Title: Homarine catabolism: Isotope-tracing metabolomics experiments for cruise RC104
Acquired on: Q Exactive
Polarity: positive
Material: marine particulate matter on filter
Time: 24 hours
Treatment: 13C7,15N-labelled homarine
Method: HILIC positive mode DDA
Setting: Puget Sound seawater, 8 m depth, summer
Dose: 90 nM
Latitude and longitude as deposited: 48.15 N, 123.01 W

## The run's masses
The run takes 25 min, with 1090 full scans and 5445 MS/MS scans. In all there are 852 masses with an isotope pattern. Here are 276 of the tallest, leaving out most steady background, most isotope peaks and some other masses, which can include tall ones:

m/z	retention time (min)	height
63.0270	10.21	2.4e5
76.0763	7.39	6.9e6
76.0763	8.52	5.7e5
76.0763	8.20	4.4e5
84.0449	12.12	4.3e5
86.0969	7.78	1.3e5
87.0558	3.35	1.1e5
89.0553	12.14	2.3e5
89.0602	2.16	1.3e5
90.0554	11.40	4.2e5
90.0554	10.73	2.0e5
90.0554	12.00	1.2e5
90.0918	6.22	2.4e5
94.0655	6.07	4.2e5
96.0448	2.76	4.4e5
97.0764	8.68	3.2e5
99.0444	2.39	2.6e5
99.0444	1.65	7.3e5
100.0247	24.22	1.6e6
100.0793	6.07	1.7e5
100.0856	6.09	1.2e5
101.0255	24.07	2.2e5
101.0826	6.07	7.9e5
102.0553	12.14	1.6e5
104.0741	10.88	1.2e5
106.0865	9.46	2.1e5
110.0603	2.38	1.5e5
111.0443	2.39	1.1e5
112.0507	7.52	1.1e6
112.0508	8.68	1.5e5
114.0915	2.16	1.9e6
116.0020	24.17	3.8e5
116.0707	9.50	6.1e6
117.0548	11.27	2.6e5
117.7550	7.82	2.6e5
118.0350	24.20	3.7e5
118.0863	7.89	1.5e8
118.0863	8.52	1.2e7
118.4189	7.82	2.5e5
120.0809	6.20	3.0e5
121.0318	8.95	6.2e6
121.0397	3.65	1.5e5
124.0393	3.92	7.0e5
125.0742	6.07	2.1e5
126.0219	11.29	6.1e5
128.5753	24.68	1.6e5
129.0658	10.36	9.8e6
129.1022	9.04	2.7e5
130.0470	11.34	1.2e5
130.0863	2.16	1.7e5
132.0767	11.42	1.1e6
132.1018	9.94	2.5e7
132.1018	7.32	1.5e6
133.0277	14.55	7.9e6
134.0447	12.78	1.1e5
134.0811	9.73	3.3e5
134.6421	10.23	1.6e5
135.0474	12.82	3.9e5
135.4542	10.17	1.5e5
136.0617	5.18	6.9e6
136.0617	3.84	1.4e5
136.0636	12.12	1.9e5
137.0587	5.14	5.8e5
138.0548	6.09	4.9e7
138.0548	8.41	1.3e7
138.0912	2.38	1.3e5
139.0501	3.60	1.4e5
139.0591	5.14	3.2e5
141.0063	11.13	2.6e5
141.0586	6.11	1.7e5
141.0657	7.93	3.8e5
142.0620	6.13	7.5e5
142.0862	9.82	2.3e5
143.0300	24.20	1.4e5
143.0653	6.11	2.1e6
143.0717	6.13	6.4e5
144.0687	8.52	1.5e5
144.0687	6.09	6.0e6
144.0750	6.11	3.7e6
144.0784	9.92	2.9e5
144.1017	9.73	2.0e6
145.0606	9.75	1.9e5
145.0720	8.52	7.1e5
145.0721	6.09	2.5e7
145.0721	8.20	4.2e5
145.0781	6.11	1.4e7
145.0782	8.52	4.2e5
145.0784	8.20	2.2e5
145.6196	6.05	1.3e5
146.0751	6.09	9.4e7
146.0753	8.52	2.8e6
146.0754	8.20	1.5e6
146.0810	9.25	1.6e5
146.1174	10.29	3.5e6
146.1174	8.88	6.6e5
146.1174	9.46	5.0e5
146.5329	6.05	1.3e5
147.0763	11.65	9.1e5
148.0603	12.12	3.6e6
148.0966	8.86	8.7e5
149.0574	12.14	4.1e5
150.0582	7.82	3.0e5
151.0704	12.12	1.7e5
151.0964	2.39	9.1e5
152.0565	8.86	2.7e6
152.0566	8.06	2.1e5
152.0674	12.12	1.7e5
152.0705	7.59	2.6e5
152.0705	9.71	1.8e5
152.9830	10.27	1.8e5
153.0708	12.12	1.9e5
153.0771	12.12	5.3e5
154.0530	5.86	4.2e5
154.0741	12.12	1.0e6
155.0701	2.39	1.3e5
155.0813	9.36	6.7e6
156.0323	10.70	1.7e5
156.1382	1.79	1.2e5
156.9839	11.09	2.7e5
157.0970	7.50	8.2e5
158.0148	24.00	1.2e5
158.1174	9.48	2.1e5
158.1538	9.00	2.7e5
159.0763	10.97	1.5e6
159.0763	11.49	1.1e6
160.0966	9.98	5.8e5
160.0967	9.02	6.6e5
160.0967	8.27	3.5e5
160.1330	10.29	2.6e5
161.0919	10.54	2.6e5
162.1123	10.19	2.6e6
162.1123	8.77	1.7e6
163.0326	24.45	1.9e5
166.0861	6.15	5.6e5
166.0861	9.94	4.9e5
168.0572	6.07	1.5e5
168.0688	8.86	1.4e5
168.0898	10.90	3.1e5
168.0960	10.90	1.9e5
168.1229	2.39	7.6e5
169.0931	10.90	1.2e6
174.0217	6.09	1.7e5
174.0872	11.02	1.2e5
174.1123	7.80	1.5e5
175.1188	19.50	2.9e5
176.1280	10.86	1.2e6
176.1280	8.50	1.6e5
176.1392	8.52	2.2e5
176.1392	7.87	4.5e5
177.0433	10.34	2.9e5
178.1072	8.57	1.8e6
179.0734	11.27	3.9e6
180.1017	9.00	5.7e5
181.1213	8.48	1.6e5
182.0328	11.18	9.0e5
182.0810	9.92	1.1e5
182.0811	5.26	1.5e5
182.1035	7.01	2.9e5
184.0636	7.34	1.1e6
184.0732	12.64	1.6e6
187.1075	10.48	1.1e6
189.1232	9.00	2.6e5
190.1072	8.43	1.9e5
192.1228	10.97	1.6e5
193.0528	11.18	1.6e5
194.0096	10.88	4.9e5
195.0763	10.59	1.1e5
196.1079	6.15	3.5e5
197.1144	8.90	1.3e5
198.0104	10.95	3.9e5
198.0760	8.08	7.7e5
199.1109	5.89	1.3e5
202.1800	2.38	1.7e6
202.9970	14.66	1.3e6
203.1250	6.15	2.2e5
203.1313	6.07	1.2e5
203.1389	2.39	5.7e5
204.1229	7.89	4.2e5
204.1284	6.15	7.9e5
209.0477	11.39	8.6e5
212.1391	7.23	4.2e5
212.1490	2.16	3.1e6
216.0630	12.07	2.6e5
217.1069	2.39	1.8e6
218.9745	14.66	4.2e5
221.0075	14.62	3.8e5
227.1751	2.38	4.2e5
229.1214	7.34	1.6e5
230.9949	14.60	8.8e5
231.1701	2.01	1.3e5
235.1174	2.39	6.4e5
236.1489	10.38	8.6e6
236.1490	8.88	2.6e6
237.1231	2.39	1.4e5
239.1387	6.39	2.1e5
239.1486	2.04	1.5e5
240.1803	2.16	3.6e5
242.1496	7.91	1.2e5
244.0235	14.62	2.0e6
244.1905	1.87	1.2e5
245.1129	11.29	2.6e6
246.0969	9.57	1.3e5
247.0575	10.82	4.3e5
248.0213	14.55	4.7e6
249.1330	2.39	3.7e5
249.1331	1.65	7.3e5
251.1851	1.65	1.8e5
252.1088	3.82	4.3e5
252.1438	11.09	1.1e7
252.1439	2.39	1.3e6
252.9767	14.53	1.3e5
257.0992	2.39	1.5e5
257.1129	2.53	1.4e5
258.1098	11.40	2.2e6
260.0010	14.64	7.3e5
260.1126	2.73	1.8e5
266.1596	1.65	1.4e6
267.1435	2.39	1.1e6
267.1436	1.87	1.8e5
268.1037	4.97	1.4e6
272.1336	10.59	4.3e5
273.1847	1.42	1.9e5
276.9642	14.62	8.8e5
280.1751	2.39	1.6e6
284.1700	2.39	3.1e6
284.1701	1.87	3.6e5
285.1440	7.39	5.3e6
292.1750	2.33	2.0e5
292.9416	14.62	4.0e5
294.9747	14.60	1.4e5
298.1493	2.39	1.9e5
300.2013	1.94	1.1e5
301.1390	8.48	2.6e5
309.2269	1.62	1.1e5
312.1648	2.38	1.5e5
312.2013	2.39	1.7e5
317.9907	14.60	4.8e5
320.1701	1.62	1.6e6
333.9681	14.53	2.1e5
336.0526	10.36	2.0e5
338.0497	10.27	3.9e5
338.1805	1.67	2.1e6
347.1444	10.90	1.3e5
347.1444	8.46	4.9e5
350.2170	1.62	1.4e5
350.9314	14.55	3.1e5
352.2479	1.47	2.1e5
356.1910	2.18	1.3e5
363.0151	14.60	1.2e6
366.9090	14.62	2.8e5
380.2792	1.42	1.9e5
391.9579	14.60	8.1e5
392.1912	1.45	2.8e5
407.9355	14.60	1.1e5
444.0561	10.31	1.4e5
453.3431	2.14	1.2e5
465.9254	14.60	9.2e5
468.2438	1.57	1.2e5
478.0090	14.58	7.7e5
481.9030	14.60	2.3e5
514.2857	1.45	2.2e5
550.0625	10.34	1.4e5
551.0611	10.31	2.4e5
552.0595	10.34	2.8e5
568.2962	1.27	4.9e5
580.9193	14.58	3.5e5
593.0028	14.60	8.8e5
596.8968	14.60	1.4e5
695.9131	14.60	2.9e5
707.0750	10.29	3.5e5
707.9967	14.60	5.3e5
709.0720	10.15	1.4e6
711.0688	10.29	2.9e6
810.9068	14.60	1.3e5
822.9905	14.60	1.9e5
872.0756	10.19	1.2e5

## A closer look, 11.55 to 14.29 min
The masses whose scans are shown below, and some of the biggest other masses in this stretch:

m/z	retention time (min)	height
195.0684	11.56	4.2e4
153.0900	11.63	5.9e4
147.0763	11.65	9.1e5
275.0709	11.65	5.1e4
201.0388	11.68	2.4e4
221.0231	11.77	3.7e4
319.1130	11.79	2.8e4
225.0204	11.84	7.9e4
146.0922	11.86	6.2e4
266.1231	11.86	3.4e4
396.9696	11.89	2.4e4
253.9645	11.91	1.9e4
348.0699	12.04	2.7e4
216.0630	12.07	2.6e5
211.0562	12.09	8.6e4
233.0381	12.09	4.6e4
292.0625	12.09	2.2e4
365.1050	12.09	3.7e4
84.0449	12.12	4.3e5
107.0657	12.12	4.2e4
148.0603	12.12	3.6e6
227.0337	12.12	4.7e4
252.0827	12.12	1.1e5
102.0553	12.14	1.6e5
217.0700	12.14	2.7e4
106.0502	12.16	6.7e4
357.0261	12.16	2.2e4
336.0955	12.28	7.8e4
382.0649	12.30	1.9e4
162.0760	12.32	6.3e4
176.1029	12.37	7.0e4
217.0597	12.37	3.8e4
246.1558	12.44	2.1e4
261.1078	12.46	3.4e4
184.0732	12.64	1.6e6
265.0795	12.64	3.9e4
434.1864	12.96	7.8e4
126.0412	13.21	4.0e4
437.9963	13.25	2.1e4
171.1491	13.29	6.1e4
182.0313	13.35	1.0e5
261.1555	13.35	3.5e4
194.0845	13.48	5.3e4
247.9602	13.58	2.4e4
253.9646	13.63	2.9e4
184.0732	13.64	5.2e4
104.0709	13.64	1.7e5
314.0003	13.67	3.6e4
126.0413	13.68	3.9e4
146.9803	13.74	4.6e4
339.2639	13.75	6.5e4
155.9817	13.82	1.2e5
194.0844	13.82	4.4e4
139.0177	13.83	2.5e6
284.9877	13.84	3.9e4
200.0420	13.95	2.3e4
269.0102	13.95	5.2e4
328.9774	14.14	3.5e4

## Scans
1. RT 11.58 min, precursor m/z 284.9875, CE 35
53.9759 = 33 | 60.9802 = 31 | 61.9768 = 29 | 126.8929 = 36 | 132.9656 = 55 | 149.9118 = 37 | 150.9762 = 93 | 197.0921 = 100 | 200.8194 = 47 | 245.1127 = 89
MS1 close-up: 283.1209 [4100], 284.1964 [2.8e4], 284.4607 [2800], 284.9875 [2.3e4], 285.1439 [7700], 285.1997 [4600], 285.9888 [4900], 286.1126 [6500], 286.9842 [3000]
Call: Reads as inorganic or metal-containing ion. Estimated probability 0.65.

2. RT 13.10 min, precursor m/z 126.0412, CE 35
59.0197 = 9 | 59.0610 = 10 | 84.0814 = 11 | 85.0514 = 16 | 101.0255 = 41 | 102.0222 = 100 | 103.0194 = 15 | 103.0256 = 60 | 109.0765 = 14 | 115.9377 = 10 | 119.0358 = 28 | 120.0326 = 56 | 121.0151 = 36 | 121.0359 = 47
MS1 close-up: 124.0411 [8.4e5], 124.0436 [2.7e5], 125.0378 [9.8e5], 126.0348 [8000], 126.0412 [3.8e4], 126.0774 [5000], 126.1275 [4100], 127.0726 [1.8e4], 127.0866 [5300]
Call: Low-mass fragments fit 59.0610 C2H7N2+.

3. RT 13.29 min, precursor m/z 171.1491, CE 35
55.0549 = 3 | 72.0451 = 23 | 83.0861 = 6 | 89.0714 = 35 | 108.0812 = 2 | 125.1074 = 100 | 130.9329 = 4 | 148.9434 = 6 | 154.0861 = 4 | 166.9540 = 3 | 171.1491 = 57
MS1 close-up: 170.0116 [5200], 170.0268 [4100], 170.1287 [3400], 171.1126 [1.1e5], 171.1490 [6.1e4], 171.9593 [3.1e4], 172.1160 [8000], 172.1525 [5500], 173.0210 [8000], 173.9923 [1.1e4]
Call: C9H19N2O+; most likely C9H18N2O as [M+H]+. No structure assigned. Estimated probability 0.82. The spectrum may be mixed.
Peak formulas, by exact mass:
- m/z 72.0451 C3H6NO+ (C6H13N lost)
- m/z 83.0861 C6H11+ (C3H8N2O lost)
- m/z 89.0714 C3H9N2O+ (C6H10 lost)
- m/z 125.1074 C7H13N2+ (C2H6O lost)
- m/z 171.1491 C9H19N2O+ precursor

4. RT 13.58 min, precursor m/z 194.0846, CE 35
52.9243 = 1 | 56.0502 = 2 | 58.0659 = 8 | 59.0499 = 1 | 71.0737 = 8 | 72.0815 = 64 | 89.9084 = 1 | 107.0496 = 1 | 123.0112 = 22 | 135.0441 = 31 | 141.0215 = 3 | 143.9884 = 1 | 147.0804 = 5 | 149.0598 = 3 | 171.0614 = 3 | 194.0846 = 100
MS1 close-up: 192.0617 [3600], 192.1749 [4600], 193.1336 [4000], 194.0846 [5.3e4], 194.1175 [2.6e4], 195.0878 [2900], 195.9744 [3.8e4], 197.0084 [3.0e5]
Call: Ion formula probably C7H16NO3S+. Estimated probability 0.77.
Peak formulas, by exact mass:
- m/z 58.0659 C3H8N+
- m/z 72.0815 C4H10N+
- m/z 123.0112 C3H7O3S+ (C4H9N lost)
- m/z 194.0846 C7H16NO3S+ precursor

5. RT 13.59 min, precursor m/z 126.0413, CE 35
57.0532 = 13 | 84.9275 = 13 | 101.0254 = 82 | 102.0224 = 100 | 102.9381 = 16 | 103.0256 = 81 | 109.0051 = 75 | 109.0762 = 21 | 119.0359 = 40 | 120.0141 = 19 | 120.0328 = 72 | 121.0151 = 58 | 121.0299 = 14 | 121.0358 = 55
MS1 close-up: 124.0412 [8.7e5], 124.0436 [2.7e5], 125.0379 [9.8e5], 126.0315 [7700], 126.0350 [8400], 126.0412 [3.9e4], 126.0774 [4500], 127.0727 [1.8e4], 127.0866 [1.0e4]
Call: No confident match or formula.

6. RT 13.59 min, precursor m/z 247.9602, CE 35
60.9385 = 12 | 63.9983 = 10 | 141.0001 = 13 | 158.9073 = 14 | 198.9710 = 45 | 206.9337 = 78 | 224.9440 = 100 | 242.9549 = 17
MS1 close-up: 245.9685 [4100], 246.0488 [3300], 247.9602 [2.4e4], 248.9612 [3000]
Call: Reads as inorganic or metal-containing ion. Estimated probability 0.80.

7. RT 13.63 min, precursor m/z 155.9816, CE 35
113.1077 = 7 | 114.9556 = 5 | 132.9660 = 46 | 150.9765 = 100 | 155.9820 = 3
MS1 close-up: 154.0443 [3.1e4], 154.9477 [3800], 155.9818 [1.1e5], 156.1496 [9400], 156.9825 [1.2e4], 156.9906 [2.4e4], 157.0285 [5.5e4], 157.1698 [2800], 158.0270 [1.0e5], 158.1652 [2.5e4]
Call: Reads as inorganic or metal-containing ion. Estimated probability 0.80.

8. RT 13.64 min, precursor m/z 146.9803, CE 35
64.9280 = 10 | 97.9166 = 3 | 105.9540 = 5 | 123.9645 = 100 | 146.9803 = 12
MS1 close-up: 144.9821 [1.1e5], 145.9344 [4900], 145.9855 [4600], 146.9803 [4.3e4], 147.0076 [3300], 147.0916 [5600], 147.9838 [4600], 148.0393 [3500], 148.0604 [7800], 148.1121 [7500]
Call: Reads as magnesium adduct ion (MgC2H4N2O2Cl+). Estimated probability 0.69.

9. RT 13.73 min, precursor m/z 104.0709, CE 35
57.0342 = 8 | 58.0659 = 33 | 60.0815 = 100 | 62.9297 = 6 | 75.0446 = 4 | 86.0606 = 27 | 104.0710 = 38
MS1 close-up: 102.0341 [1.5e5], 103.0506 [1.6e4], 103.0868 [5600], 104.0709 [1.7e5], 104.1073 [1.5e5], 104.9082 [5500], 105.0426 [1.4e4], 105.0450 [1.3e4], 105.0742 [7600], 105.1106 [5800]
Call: [M+H]+ of C4H9NO2, probably 3-aminoisobutanoic acid, CC(CN)C(=O)O. Estimated probability 0.72. Class: Carboxylic acids and derivatives.
Peak formulas, by exact mass:
- m/z 57.0342 C3H5O+ (CH5NO lost)
- m/z 58.0659 C3H8N+ (CH2O2 lost)
- m/z 60.0815 C3H10N+ (CO2 lost)
- m/z 86.0606 C4H8NO+ (H2O lost)
- m/z 104.0710 C4H10NO2+ precursor
Possible structures for C4H9NO2 [M+H]+ (probability):
- 3-aminoisobutanoic acid, CC(CN)C(=O)O 72%
- none of these 28%

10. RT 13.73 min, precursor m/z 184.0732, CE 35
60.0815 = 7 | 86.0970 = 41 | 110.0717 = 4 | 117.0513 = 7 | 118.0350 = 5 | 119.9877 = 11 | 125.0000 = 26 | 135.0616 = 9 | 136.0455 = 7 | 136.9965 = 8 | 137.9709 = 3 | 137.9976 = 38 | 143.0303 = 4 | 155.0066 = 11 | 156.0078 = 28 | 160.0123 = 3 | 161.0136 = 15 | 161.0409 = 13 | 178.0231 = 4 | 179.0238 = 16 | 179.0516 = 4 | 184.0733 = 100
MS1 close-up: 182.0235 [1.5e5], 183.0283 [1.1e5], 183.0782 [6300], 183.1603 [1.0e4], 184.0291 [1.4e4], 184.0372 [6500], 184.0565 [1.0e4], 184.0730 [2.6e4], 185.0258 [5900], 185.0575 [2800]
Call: The ion is C5H15NO4P+. This scan alone may not settle the call. The spectrum may be mixed.

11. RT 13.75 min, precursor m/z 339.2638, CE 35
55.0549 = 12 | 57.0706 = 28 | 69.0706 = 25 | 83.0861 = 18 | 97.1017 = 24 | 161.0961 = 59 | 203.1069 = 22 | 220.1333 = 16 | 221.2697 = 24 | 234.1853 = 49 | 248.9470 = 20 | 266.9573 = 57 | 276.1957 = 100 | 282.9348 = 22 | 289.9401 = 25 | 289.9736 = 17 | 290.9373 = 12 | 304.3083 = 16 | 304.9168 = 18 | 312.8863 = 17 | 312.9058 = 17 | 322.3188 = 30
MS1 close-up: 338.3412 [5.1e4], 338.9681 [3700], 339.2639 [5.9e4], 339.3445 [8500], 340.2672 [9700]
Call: Low-mass fragments fit 161.0961 C11H13O+, 97.1017 C7H13+, 83.0861 C6H11+.

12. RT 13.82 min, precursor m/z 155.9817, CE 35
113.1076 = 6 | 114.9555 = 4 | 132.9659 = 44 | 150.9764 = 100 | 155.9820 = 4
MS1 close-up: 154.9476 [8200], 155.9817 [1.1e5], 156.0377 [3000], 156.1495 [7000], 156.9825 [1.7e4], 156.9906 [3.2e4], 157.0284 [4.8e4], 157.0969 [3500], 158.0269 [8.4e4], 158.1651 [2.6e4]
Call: Reads as inorganic or metal-containing ion. Estimated probability 0.80.

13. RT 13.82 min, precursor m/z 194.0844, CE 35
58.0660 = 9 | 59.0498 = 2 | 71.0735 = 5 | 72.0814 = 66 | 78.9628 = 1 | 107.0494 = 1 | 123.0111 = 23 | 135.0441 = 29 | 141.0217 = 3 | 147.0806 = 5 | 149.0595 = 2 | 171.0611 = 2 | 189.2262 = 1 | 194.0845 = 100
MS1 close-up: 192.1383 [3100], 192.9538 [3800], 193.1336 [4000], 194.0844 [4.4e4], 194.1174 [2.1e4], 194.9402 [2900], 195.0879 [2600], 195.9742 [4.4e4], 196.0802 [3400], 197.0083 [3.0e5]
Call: Ion formula probably C7H16NO3S+. Estimated probability 0.77.
Peak formulas, by exact mass:
- m/z 58.0660 C3H8N+
- m/z 72.0814 C4H10N+
- m/z 123.0111 C3H7O3S+ (C4H9N lost)
- m/z 194.0845 C7H16NO3S+ precursor

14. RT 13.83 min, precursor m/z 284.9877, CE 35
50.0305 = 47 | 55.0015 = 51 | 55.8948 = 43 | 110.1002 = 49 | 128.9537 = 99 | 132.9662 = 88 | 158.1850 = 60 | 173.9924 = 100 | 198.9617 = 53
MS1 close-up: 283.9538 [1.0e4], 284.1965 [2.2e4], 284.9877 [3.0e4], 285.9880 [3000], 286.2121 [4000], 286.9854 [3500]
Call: Reads as inorganic or metal-containing ion. This scan alone may not settle the call. Estimated probability 0.78.

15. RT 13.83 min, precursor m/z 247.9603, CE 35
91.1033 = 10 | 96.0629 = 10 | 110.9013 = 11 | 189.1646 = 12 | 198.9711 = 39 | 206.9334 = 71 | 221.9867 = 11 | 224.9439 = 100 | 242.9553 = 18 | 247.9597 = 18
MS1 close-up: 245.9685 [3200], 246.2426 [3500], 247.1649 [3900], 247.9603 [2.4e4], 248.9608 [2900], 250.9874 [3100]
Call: Reads as inorganic or metal-containing ion. Estimated probability 0.80.

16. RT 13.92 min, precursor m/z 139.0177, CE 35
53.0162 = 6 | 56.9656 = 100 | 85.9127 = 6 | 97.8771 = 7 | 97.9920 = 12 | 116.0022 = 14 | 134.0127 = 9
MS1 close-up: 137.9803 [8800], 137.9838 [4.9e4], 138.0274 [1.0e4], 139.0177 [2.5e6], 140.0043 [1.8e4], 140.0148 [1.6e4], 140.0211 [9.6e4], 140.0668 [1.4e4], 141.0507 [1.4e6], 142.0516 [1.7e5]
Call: Reads as inorganic or metal-containing ion. This scan alone may not settle the call. Estimated probability 0.78.

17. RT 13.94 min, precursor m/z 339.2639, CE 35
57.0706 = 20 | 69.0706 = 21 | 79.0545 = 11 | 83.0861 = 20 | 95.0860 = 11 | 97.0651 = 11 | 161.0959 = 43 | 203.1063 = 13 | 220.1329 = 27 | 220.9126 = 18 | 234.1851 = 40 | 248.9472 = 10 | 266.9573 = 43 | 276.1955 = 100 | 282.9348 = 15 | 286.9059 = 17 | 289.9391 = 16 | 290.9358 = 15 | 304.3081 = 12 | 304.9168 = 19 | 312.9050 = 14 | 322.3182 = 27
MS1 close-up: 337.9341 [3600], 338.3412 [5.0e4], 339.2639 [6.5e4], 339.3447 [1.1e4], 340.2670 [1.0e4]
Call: Low-mass fragments fit 97.0651 C6H9O+, 95.0860 C7H11+, 83.0861 C6H11+, 79.0545 C6H7+, 69.0706 C5H9+.

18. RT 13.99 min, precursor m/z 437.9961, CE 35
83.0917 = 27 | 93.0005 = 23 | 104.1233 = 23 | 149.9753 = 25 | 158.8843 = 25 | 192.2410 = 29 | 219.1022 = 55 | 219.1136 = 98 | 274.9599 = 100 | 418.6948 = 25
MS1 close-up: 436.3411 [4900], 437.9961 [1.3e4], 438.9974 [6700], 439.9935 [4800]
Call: No annotation.

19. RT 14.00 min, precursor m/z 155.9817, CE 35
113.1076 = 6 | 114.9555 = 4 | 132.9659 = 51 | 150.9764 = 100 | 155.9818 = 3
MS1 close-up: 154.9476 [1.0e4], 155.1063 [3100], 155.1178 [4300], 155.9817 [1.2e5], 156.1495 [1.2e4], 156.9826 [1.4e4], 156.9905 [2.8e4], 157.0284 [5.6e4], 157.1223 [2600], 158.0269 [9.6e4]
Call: Reads as inorganic or metal-containing ion. Estimated probability 0.80.

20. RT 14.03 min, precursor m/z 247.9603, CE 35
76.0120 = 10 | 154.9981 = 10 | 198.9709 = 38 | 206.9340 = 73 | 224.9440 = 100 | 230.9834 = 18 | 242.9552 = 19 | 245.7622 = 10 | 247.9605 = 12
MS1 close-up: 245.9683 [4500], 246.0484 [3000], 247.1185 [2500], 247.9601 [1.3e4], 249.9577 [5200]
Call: Reads as inorganic or metal-containing ion. Estimated probability 0.80.

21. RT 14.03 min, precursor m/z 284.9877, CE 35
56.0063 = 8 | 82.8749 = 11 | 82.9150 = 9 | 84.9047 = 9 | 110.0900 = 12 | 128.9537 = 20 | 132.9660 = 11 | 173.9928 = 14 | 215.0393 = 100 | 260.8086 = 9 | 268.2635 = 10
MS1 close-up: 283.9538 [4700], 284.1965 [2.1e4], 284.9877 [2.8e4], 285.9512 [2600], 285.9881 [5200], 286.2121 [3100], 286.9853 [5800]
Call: Reads as inorganic or metal-containing ion. This scan alone may not settle the call. Estimated probability 0.78.

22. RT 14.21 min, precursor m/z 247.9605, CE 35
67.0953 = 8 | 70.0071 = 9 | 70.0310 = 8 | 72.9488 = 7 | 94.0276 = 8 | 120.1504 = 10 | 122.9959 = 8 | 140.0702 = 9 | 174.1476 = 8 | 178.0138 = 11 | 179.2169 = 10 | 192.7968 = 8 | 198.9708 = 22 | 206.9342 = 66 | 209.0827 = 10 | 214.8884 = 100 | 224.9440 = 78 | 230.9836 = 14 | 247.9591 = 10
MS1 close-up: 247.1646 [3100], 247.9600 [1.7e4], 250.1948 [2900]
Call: Reads as inorganic or metal-containing ion. This scan alone may not settle the call. Estimated probability 0.78.

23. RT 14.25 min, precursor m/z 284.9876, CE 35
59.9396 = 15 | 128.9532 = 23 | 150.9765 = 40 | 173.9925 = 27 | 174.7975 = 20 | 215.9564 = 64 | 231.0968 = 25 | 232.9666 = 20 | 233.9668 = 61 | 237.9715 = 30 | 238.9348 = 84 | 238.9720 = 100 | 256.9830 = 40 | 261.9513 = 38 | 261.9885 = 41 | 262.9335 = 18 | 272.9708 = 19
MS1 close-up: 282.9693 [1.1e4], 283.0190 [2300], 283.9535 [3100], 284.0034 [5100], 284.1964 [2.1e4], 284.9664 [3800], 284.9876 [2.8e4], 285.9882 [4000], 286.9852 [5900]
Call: Reads as inorganic or metal-containing ion. Estimated probability 0.80.

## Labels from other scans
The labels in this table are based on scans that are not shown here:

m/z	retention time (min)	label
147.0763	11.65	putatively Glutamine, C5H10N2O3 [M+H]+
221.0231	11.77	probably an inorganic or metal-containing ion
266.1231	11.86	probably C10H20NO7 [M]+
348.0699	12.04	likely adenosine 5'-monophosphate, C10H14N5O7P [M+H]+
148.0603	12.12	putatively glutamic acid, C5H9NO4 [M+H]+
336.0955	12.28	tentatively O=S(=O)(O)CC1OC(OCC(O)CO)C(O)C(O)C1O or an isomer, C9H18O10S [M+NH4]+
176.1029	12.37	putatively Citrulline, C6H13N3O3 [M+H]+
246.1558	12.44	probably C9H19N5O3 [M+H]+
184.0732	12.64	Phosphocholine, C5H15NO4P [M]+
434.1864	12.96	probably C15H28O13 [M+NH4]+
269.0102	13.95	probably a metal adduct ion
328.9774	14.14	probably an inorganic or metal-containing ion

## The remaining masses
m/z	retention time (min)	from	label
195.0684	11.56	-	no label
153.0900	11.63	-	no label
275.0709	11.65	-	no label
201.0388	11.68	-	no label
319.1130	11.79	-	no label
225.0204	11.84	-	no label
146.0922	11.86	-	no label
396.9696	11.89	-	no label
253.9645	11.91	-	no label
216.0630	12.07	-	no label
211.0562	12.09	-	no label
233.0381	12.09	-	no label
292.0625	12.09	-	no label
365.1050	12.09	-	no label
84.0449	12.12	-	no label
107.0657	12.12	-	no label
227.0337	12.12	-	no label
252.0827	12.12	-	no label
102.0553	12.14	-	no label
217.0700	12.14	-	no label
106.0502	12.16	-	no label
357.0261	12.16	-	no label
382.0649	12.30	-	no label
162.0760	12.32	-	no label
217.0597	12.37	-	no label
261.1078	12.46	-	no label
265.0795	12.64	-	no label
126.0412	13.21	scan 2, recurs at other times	no label (perhaps background, or a peak's tail)
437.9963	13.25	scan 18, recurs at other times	no label (perhaps background, or a peak's tail)
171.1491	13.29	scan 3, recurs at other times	probably C9H18N2O [M+H]+ (the spectrum may be mixed) (perhaps background, or a peak's tail)
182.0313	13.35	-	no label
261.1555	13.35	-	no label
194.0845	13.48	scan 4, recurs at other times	tentatively C7H16NO3S+ (perhaps background, or a peak's tail)
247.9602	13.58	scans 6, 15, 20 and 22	probably an inorganic or metal-containing ion
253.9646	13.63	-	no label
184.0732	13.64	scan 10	probably C5H15NO4P+ (the spectrum may be mixed)
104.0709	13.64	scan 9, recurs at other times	likely 3-aminoisobutanoic acid, C4H9NO2 [M+H]+ (perhaps background, or a peak's tail)
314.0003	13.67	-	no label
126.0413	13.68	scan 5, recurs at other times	no label (perhaps background, or a peak's tail)
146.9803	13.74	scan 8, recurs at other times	probably a magnesium adduct ion (perhaps background, or a peak's tail)
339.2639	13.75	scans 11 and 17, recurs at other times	no label (perhaps background, or a peak's tail)
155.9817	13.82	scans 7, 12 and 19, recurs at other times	probably an inorganic or metal-containing ion (perhaps background, or a peak's tail)
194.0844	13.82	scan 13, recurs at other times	tentatively C7H16NO3S+ (perhaps background, or a peak's tail)
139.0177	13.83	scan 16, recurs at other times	probably an inorganic or metal-containing ion (perhaps background, or a peak's tail)
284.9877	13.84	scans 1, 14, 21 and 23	probably an inorganic or metal-containing ion
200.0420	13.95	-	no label